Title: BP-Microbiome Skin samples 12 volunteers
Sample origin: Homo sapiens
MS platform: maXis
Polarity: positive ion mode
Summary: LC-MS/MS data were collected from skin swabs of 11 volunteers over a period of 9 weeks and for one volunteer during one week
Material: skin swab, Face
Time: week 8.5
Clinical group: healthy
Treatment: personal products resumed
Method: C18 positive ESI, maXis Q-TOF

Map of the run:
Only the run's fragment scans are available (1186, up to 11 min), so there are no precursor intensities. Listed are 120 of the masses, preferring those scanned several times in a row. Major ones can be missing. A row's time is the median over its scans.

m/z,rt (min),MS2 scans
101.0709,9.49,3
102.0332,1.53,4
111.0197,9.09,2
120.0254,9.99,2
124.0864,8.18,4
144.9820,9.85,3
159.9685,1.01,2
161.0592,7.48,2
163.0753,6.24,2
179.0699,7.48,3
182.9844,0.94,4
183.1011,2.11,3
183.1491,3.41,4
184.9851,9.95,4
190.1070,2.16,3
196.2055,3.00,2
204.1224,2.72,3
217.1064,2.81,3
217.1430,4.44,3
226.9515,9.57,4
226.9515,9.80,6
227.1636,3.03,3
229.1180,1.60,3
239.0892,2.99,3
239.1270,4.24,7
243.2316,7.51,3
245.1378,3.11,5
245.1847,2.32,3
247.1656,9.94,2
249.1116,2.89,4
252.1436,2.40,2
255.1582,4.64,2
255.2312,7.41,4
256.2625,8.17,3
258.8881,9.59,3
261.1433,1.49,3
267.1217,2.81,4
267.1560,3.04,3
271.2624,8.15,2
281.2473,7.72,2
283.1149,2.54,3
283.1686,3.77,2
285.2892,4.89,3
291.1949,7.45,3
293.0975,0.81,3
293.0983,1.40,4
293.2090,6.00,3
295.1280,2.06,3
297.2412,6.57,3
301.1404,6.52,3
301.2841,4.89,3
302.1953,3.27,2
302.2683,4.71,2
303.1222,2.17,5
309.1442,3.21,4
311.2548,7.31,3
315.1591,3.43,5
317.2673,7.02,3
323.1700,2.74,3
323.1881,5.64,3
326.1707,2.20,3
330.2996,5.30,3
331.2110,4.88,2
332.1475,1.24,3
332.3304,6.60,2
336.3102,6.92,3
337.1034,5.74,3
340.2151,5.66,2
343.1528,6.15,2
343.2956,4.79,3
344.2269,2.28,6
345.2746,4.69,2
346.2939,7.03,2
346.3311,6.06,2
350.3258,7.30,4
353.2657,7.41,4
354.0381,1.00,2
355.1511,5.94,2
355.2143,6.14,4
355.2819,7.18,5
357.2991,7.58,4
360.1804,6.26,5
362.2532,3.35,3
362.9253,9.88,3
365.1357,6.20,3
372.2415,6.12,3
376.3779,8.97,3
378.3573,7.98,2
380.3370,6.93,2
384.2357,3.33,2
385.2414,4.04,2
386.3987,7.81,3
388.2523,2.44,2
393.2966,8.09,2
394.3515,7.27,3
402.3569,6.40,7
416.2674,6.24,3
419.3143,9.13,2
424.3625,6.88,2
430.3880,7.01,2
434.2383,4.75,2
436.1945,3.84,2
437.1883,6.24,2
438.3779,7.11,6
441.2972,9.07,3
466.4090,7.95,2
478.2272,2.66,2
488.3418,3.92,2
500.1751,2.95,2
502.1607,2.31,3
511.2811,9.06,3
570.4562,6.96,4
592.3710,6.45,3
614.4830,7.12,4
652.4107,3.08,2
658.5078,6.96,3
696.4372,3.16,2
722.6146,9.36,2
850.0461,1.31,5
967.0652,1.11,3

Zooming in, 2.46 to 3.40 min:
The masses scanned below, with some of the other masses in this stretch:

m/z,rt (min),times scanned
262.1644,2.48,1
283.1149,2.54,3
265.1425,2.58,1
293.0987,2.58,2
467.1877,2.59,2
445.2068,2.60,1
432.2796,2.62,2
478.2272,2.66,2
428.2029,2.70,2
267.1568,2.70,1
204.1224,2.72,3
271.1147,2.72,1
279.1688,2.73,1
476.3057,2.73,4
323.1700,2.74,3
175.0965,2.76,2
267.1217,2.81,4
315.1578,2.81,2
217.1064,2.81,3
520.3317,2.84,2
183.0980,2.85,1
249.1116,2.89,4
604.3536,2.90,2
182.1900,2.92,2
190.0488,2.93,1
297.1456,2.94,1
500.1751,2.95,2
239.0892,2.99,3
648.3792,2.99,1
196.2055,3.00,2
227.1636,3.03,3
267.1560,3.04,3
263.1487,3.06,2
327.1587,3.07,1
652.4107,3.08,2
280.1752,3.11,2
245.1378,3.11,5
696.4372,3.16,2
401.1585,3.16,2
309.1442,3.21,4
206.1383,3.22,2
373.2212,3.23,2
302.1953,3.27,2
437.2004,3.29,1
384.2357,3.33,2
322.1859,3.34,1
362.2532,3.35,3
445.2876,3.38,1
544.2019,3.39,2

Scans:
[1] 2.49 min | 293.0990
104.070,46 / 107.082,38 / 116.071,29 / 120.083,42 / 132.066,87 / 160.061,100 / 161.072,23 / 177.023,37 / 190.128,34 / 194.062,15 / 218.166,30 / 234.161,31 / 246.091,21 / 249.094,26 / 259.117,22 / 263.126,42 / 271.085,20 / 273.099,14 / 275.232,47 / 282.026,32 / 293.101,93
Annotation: Low-mass fragments fit 116.071 C5H10NO2+, 104.070 C4H10NO2+. Formula: undetermined. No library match.

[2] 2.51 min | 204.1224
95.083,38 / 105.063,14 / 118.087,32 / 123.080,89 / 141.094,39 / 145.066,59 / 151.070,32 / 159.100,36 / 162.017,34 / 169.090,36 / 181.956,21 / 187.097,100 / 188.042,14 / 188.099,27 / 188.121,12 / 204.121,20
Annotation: Ion formula C9H18NO4+; adduct and structure open. A better scan would help confirm this.

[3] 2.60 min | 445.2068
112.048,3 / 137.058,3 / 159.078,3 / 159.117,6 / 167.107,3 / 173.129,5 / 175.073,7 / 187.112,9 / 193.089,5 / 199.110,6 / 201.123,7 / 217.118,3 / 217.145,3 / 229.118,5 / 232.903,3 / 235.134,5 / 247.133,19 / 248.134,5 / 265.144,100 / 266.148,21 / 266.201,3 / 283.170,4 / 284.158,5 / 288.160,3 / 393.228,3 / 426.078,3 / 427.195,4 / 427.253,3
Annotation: Level 3: C21H32O10 | [M+H]+ | CC(C=CC1(O)C2(C)COC1(C)CC(OC1OC(CO)C(O)C(O)C1O)C2)=CC(=O)O or isomer. (Lipids and lipid-like molecules > Prenol lipids).
Peaks: 167.107 C10H15O2+; 187.112 C13H15O+; 199.110 C14H15O+; 235.134 C14H19O3+; 247.133 C15H19O3+ (loss of C6H14O7); 265.144 C15H21O4+ (loss of C6H12O6)

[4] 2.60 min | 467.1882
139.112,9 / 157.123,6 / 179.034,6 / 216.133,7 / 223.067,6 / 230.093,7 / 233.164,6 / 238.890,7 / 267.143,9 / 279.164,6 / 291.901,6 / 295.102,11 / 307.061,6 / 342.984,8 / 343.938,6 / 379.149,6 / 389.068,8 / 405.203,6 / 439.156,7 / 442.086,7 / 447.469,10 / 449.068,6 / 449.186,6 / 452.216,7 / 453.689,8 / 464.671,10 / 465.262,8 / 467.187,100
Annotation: Appears at about the same time as scan 3, and the two masses fit one molecule, C21H32O10, as [M+H]+ there and [M+Na]+ here. So this ion is probably C21H32NaO10+.

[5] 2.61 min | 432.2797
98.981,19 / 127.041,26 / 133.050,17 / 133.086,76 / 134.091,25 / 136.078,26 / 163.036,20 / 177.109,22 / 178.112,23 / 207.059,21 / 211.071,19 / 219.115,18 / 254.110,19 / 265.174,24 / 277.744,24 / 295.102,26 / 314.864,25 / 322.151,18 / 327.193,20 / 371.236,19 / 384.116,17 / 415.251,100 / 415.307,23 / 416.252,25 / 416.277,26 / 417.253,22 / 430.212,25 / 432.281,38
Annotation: Ion formula C18H42NO10+; adduct and structure open. A better scan would help confirm this. Much of the strong signal is not assigned to this ion.

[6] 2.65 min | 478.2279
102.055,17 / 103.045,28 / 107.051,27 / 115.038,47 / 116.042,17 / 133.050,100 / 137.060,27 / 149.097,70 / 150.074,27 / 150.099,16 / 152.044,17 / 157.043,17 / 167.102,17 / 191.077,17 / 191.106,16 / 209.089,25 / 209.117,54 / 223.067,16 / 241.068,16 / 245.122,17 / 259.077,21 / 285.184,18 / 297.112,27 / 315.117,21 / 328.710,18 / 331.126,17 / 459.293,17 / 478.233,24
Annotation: Ion formula C21H36NO11+; adduct and structure open. Confidence 0.99.
Peaks: 115.038 C5H7O3+; 133.050 C5H9O4+; 137.060 C8H9O2+; 149.097 C10H13O+; 191.106 C12H15O2+; 209.117 C12H17O3+; 259.077 C18H11O2+; 285.184 C19H25O2+; 478.233 C21H36NO11+ (precursor)

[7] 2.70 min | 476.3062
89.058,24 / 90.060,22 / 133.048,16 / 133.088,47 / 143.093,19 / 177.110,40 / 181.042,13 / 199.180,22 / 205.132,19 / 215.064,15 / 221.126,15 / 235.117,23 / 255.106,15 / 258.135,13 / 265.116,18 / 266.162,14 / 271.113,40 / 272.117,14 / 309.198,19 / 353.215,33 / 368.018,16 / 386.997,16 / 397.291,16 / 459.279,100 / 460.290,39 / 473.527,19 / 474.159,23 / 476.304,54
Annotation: Ion formula C20H46NO11+; adduct and structure open. A better scan would help confirm this.

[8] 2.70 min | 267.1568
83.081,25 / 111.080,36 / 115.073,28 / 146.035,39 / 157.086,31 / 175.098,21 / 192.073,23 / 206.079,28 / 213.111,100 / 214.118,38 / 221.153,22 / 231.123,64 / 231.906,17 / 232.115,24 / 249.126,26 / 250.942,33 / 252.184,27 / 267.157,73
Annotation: Ion formula probably C15H23O4+. A better scan would help confirm this.

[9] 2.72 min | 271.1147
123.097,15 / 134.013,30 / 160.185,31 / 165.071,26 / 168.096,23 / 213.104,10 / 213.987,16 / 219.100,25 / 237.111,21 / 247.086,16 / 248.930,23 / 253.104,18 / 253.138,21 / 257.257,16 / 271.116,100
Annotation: Ion formula probably C11H20NaO6+. Another ion of the same compound would help confirm this.

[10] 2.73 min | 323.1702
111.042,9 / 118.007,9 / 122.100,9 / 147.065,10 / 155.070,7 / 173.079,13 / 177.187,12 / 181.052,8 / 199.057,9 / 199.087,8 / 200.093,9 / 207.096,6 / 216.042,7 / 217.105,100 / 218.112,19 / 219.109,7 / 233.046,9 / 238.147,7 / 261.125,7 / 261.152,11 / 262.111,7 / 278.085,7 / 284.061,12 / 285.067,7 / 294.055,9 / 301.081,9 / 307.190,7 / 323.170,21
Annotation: Tentatively bis[2-(2-hydroxyethoxy)ethyl] hexanedioate, O=C(CCCCC(=O)OCCOCCO)OCCOCCO (C14H26O8, [M+H]+). A better scan would help confirm this. Confidence 0.69.
Peaks: 111.042 C6H7O2+; 147.065 C6H11O4+ (loss of C8H16O4); 155.070 C8H11O3+; 217.105 C10H17O5+ (loss of C4H10O3); 323.170 C14H27O8+ (precursor)
Possible structures for C14H26O8 [M+H]+ (probability): bis[2-(2-hydroxyethoxy)ethyl] hexanedioate, O=C(CCCCC(=O)OCCOCCO)OCCOCCO, p=0.69; other, p=0.31

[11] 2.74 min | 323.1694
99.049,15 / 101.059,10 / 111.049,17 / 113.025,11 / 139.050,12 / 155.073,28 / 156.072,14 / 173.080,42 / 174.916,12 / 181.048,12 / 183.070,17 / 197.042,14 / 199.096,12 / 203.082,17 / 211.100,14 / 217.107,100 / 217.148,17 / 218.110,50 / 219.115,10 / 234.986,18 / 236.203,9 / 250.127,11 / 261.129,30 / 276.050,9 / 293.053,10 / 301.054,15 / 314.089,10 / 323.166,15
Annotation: Ion formula C14H27O8+; adduct and structure open. A better scan would help confirm this. Much of the strong signal is not assigned to this ion.

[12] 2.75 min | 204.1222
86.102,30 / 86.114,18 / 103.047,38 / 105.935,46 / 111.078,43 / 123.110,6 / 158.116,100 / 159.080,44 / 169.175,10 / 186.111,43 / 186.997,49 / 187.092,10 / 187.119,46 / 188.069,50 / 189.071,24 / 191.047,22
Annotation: Losses from the precursor: H2O to 186.111, CH2O2 to 158.116. Formula: undetermined. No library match.

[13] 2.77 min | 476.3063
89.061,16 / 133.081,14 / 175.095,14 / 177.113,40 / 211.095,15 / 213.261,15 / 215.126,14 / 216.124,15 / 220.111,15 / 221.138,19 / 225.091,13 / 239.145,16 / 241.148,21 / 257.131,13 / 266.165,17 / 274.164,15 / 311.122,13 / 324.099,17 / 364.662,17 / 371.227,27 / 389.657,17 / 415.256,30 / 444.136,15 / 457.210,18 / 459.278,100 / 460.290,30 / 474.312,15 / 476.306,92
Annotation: Ion formula probably C20H46NO11+. A better scan would help confirm this. Confidence 0.82.
Peaks: 175.095 C8H15O4+; 177.113 C8H17O4+; 211.095 C11H15O4+; 215.126 C11H19O4+; 216.124 C10H18NO4+; 220.111 C16H14N+; 221.138 C10H21O5+; 225.091 C15H13O2+; 371.227 C16H35O9+ (loss of C4H11NO2); 415.256 C18H39O10+ (loss of C2H7NO); 459.278 C20H43O11+ (loss of NH3); 476.306 C20H46NO11+ (precursor)

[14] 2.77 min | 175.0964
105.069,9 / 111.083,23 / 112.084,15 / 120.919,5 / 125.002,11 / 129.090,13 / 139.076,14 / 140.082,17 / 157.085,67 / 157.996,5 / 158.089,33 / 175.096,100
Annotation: Ion C8H15O4+, likely [M+H]+ of C8H14O4; structure open. Confidence 0.93.
Peaks: 129.090 C7H13O2+ (loss of CH2O2); 139.076 C8H11O2+ (loss of 2 H2O); 157.085 C8H13O3+ (loss of H2O); 175.096 C8H15O4+ (precursor)
Possible structures for C8H14O4 [M+H]+ (probability): Suberic acid, O=C(O)CCCCCCC(=O)O, p=0.29; other, p=0.71

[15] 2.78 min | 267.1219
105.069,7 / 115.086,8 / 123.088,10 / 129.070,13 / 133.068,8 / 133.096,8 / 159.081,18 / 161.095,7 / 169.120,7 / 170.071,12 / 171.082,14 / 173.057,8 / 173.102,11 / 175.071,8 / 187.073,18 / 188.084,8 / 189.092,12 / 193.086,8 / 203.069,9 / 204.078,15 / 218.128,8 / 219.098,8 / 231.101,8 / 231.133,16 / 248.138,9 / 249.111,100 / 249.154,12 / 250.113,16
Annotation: Ion formula probably C14H19O5+. Confidence 0.63.
Peaks: 105.069 C8H9+ (loss of C6H10O5); 129.070 C10H9+ (loss of C4H10O5); 159.081 C11H11O+ (loss of C3H8O4); 161.095 C11H13O+ (loss of C3H6O4); 189.092 C12H13O2+ (loss of C2H6O3); 193.086 C11H13O3+ (loss of C3H6O2); 203.069 C12H11O3+; 231.101 C14H15O3+ (loss of 2 H2O); 249.111 C14H17O4+ (loss of H2O)

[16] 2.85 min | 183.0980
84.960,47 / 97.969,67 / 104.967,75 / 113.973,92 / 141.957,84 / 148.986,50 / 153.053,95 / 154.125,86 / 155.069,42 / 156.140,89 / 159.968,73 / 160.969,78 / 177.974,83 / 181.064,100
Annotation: Ion formula probably C8H16NaO3+. Another ion of the same compound would help confirm this. Much of the strong signal is not assigned to this ion.

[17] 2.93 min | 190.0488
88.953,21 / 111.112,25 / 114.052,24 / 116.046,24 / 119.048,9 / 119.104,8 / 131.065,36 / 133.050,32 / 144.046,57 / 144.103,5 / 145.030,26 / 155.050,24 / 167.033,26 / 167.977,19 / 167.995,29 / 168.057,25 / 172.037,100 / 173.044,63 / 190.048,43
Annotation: Ion C10H8NO3+, likely [M+H]+ of C10H7NO3; structure open. Much of the strong signal is not assigned to this ion.

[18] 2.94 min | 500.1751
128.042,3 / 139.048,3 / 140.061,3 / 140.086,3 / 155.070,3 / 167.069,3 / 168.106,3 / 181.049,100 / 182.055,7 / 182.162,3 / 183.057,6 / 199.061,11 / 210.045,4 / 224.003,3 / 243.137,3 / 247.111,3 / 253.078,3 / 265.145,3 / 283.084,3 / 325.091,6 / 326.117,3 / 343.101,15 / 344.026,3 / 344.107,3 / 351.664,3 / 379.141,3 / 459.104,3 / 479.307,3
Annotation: Ion C22H30NO12+, likely [M+NH4]+ of C22H26O12; structure open. Confidence 0.94. Class: Tannins.
Peaks: 181.049 C9H9O4+; 199.061 C9H11O5+; 325.091 C15H17O8+ (loss of C7H13NO4); 343.101 C15H19O9+ (loss of C7H11NO3)
Possible structures for C22H26O12 [M+NH4]+ (probability): 4-Hydroxy-2-methoxyphenol 1-O-(6-O-syringoyl)glucoside, COc1cc(O)ccc1OC1OC(COC(=O)c2cc(OC)c(O)c(OC)c2)C(O)C(O)C1O, p=0.23; COc1cc(OC2OC(COC(=O)c3cc(OC)c(O)c(OC)c3)C(O)C(O)C2O)ccc1O, p=0.12; other, p=0.65

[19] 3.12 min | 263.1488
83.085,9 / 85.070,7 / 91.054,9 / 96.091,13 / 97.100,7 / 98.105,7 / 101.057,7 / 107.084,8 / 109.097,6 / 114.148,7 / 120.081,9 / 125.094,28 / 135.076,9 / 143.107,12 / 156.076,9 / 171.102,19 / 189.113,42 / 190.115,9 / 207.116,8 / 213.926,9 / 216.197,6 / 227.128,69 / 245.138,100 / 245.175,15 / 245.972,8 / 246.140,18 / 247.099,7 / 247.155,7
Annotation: Ion C12H23O6+, likely [M+H]+ of C12H22O6; structure open. Confidence 0.94. Class: Hydroxy acids and derivatives.
Peaks: 83.085 C6H11+ (loss of C6H12O6); 91.054 C7H7+; 97.100 C7H13+ (loss of C5H10O6); 107.084 C8H11+; 143.107 C8H15O2+ (loss of C4H8O4); 171.102 C9H15O3+ (loss of C3H8O3); 189.113 C9H17O4+ (loss of C3H6O2); 227.128 C12H19O4+ (loss of 2 H2O); 245.138 C12H21O5+ (loss of H2O)

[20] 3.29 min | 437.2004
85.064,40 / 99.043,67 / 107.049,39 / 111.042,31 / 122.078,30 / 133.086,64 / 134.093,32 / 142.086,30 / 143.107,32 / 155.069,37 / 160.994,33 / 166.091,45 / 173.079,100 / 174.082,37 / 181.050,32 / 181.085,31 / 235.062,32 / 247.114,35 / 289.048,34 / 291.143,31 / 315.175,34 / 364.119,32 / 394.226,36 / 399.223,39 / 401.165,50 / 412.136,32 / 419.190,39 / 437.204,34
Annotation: Losses from the precursor: H2O to 419.190, C6H10O4 to 291.143. Formula: undetermined. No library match.

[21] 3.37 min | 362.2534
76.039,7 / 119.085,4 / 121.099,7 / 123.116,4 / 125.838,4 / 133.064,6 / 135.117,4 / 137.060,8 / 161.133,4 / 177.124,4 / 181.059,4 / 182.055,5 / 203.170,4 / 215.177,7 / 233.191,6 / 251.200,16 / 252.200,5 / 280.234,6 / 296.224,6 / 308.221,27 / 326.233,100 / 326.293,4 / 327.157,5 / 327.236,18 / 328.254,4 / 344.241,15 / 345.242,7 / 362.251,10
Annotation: Ion C18H36NO6+, likely [M+H]+ of C18H35NO6; structure open. Confidence 0.94. Class: Carboxylic acids and derivatives.
Peaks: 76.039 C2H6NO2+; 119.085 C9H11+; 133.064 C9H9O+; 137.060 C8H9O2+; 161.133 C12H17+; 215.177 C16H23+; 233.191 C16H25O+; 251.200 C16H27O2+; 296.224 C17H30NO3+; 308.221 C18H30NO3+ (loss of 3 H2O); 326.233 C18H32NO4+ (loss of 2 H2O); 344.241 C18H34NO5+ (loss of H2O); 362.251 C18H36NO6+ (precursor)
Possible structures for C18H35NO6 [M+H]+ (probability): O=C(O)CNC(=O)CCCCCCCC(O)C(O)CCCCCCO (in silico), p=0.17; other, p=0.83

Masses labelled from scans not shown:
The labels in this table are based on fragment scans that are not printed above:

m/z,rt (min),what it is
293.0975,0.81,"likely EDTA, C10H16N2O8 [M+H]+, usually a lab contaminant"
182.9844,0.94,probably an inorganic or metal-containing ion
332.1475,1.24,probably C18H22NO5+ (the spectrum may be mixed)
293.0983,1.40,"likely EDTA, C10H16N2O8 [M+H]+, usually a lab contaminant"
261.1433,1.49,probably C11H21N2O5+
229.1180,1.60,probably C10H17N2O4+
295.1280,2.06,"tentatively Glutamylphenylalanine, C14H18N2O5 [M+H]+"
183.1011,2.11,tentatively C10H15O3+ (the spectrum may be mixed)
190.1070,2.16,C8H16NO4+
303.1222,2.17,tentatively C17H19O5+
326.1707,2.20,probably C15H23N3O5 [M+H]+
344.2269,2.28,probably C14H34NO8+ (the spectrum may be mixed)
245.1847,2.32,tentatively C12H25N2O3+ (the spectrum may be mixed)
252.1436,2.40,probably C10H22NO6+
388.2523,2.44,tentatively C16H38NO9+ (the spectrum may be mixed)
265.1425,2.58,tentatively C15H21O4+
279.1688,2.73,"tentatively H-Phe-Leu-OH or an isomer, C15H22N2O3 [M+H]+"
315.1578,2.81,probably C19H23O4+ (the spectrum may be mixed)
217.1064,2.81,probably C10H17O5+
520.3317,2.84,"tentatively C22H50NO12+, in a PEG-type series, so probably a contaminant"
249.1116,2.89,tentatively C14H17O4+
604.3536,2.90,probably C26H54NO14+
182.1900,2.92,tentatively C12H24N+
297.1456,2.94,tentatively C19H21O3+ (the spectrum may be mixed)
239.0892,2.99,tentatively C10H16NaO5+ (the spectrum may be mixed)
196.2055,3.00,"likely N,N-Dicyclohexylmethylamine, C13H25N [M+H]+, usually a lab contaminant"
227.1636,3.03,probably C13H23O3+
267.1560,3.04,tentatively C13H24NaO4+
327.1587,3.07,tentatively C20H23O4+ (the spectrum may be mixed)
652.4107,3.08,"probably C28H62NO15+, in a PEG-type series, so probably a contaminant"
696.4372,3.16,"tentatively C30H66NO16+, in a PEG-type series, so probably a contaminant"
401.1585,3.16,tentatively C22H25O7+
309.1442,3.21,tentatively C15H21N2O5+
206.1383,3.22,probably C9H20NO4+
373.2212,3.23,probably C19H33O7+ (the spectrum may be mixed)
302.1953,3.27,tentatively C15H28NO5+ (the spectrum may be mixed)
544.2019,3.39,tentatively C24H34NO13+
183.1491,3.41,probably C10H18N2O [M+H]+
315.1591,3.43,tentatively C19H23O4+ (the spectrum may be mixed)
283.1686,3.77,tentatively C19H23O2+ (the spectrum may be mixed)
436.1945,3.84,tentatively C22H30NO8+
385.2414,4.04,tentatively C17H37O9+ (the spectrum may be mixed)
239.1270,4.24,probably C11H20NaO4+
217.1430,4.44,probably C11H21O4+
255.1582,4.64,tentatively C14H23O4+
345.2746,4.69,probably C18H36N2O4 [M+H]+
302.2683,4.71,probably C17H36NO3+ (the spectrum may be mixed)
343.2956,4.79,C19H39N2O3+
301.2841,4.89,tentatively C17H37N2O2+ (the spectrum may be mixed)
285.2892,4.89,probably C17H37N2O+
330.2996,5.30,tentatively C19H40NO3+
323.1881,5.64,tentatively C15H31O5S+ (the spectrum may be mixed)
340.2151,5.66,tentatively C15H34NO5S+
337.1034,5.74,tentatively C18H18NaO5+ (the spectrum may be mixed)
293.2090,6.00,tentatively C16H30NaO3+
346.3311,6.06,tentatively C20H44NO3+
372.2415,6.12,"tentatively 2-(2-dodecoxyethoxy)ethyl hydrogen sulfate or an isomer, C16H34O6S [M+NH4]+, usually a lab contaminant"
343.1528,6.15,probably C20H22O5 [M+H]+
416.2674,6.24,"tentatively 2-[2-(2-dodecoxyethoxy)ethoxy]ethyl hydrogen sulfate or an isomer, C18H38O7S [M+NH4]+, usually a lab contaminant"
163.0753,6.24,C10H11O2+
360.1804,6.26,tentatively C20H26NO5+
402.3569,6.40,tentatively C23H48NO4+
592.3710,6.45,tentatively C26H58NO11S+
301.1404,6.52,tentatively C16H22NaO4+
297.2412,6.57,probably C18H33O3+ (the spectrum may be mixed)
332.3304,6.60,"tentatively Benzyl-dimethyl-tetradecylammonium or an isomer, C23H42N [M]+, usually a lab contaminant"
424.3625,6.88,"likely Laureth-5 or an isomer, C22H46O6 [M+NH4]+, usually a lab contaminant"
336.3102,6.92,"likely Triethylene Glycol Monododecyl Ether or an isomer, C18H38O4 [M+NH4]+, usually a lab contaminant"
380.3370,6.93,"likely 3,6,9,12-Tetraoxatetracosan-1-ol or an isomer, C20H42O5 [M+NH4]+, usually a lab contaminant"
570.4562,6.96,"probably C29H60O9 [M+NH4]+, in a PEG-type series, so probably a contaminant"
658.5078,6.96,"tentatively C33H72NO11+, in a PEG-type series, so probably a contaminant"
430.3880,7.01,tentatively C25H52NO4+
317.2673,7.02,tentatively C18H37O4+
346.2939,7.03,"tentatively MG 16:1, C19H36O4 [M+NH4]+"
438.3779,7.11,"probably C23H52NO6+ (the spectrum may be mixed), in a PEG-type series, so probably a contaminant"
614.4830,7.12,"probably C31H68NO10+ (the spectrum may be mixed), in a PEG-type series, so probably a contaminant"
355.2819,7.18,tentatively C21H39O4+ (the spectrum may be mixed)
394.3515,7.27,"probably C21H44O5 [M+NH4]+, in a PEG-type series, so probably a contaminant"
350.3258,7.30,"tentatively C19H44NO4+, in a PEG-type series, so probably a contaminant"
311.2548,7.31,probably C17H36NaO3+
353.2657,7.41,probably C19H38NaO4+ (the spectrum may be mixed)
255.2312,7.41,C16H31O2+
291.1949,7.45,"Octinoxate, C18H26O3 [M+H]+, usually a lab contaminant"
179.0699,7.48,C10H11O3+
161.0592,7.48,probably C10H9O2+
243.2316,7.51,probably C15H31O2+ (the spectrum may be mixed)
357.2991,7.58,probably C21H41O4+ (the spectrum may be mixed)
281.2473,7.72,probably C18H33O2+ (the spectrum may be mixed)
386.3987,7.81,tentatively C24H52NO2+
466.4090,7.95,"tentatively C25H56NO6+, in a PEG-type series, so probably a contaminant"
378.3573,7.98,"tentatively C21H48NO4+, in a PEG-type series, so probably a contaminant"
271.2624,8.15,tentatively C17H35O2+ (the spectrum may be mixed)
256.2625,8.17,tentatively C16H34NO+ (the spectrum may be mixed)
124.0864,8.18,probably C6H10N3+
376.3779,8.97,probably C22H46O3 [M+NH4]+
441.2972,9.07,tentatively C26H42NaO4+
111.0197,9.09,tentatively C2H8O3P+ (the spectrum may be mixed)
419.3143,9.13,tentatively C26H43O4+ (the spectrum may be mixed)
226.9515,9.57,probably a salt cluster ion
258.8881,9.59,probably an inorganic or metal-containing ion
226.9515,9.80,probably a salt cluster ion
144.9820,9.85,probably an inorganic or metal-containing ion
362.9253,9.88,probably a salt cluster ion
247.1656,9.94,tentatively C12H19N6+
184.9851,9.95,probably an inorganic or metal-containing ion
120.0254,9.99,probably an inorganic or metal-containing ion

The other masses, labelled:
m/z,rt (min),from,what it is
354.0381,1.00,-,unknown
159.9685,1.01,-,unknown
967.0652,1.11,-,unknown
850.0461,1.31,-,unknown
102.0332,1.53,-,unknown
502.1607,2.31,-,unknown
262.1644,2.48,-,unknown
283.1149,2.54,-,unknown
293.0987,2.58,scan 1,unknown
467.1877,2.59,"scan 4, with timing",probably [M+Na]+ of the molecule that gives 445.2068 (C21H32O10)
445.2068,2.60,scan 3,"tentatively CC(C=CC1(O)C2(C)COC1(C)CC(OC1OC(CO)C(O)C(O)C1O)C2)=CC(=O)O or an isomer, C21H32O10 [M+H]+"
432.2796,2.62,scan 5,probably C18H42NO10+ (the spectrum may be mixed)
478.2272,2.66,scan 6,C21H36NO11+
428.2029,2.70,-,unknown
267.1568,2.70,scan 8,tentatively C15H23O4+
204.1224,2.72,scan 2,probably C9H18NO4+
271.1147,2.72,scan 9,tentatively C11H20NaO6+
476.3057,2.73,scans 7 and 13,probably C20H46NO11+
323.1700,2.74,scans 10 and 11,"tentatively bis[2-(2-hydroxyethoxy)ethyl] hexanedioate, C14H26O8 [M+H]+, usually a lab contaminant"
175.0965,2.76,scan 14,probably C8H14O4 [M+H]+
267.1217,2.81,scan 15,tentatively C14H19O5+
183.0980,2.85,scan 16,tentatively C8H16NaO3+ (the spectrum may be mixed)
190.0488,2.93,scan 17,probably C10H7NO3 [M+H]+ (the spectrum may be mixed)
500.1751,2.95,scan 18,probably C22H26O12 [M+NH4]+
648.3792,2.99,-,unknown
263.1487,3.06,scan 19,probably C12H22O6 [M+H]+
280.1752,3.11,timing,probably [M+NH4]+ of the molecule that gives 263.1487 (C12H22O6)
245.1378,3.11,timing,probably [M+H-H2O]+ of the molecule that gives 263.1487 (C12H22O6)
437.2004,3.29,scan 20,unknown
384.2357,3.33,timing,probably [M+Na]+ of the molecule that gives 362.2532 (C18H35NO6)
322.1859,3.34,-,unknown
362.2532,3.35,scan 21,probably C18H35NO6 [M+H]+
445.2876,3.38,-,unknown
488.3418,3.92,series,"probably a PEG-type polymer or detergent, one of a series with steps of C2H4O"
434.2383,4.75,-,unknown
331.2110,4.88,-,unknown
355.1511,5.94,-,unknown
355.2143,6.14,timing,"probably [M+H]+ of the molecule that gives 372.2415 (tentatively 2-(2-dodecoxyethoxy)ethyl hydrogen sulfate or an isomer), usually a lab contaminant"
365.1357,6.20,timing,probably [M+Na]+ of the molecule that gives 343.1528 (C20H22O5)
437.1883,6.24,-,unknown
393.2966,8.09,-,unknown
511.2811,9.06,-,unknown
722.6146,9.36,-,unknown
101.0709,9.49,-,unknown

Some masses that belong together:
- At 2.60 min, 2 masses probably come from one molecule, tentatively CC(C=CC1(O)C2(C)COC1(C)CC(OC1OC(CO)C(O)C(O)C1O)C2)=CC(=O)O or an isomer (C21H32O10): 445.2068 [M+H]+ and 467.1877 [M+Na]+.
- At 3.06 min, 3 masses probably come from one molecule, C12H22O6: 263.1487 [M+H]+, 280.1752 [M+NH4]+ and 245.1378 [M+H-H2O]+.
- At 3.35 min, 2 masses probably come from one molecule, C18H35NO6: 362.2532 [M+H]+ and 384.2357 [M+Na]+.
- At 6.12 min, 2 masses probably come from one molecule, tentatively 2-(2-dodecoxyethoxy)ethyl hydrogen sulfate or an isomer (C16H34O6S), usually a lab contaminant: 372.2415 [M+NH4]+ and 355.2143 [M+H]+.
- At 6.15 min, 2 masses probably come from one molecule, C20H22O5: 343.1528 [M+H]+ and 365.1357 [M+Na]+.